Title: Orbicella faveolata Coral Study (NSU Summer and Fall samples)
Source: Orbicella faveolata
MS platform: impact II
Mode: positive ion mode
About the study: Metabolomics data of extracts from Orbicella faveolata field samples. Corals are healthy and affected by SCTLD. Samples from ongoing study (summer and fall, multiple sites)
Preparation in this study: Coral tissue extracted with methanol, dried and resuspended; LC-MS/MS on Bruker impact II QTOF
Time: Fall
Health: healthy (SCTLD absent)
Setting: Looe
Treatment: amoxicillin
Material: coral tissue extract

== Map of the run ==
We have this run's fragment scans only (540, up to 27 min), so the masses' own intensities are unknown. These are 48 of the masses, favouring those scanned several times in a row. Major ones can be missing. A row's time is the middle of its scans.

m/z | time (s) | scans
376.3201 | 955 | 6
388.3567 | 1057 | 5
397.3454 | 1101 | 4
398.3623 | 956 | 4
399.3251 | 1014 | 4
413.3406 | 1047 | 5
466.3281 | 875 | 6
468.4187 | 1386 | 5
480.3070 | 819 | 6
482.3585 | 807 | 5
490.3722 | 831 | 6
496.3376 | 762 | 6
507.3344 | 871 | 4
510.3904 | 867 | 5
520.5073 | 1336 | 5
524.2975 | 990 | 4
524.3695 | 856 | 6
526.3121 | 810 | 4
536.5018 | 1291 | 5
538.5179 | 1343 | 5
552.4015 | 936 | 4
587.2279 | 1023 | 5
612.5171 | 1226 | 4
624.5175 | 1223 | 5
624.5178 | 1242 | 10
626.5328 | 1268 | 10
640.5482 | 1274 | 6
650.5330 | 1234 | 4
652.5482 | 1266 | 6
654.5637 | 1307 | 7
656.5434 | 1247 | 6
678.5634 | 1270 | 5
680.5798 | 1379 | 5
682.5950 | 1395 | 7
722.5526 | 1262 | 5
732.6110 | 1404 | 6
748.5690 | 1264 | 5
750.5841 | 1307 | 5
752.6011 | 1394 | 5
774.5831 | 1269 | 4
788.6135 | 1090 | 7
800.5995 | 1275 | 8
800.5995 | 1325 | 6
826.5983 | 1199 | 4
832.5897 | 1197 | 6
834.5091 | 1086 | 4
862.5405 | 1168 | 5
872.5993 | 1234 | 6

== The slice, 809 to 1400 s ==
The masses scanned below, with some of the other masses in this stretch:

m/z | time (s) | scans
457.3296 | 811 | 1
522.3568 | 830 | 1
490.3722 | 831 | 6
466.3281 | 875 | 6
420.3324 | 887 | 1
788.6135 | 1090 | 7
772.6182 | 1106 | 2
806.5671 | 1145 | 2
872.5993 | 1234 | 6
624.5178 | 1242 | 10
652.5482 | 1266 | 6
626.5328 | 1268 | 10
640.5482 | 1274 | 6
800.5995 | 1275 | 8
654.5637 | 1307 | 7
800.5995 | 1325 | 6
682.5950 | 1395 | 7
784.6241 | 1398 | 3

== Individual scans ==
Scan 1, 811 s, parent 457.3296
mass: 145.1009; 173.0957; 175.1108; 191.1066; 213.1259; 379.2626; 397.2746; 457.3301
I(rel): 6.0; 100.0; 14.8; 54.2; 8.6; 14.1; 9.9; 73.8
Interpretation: The ion is C29H45O4+. Likely class: Steroids and steroid derivatives.
Peak assignments:
  457.3301 precursor
  397.2746 C26H37O3+ (C3H8O lost)
  379.2626 C26H35O2+
  213.1259 C15H17O+
  191.1066 C12H15O2+
  175.1108 C12H15O+
  173.0957 C12H13O+
  145.1009 C11H13+

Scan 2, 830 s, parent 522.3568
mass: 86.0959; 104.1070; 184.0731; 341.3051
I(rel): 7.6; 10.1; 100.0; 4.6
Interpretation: The ion is C26H53NO7P+.
Peak assignments:
  341.3051 C21H41O3+ (C5H12NO4P lost)
  184.0731 C5H15NO4P+
  104.1070 C5H14NO+
  86.0959 C5H12N+

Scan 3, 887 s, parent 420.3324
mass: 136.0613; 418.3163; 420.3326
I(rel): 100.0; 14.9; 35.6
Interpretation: The ion is C23H42N5O2+. This ion alone may not settle the call.
Peak assignments:
  420.3326 precursor
  136.0613 C5H6N5+

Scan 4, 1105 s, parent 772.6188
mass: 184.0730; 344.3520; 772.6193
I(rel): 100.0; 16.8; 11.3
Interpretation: C44H87NO7P+; most likely C44H86NO7P as [M+H]+. No structure assigned.
Peak assignments:
  772.6193 precursor
  344.3520 C21H46NO2+
  184.0730 C5H15NO4P+

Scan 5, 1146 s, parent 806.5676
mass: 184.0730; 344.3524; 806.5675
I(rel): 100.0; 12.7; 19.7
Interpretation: Lipid PC 38:6 (C46H80NO8P, [M+H]+); chains and positions are not fixed.
Peak assignments:
  806.5675 precursor
  344.3524 C21H46NO2+
  184.0730 C5H15NO4P+

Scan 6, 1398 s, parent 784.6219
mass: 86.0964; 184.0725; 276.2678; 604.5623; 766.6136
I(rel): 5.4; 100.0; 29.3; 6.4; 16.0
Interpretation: The ion is best explained as C45H87NO7P+.
Peak assignments:
  604.5623 C39H74NO3+ (C6H13O4P lost)
  276.2678 C19H34N+
  184.0725 C5H15NO4P+
  86.0964 C5H12N+

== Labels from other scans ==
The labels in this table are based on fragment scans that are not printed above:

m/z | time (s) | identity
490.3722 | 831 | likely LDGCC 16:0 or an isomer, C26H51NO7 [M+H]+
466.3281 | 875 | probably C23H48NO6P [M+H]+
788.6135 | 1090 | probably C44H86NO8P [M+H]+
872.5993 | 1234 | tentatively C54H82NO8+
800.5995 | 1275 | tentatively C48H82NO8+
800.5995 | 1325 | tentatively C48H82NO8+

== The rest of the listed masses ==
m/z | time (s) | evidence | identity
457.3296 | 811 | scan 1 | C29H45O4+
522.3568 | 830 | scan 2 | C26H53NO7P+
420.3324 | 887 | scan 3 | probably C23H42N5O2+
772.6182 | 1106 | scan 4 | probably C44H86NO7P [M+H]+
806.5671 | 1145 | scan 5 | PC 38:6, C46H80NO8P [M+H]+
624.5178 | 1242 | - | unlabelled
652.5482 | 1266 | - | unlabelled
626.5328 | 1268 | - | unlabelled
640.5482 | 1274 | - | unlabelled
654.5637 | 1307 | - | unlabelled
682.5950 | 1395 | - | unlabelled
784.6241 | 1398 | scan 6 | C45H87NO7P+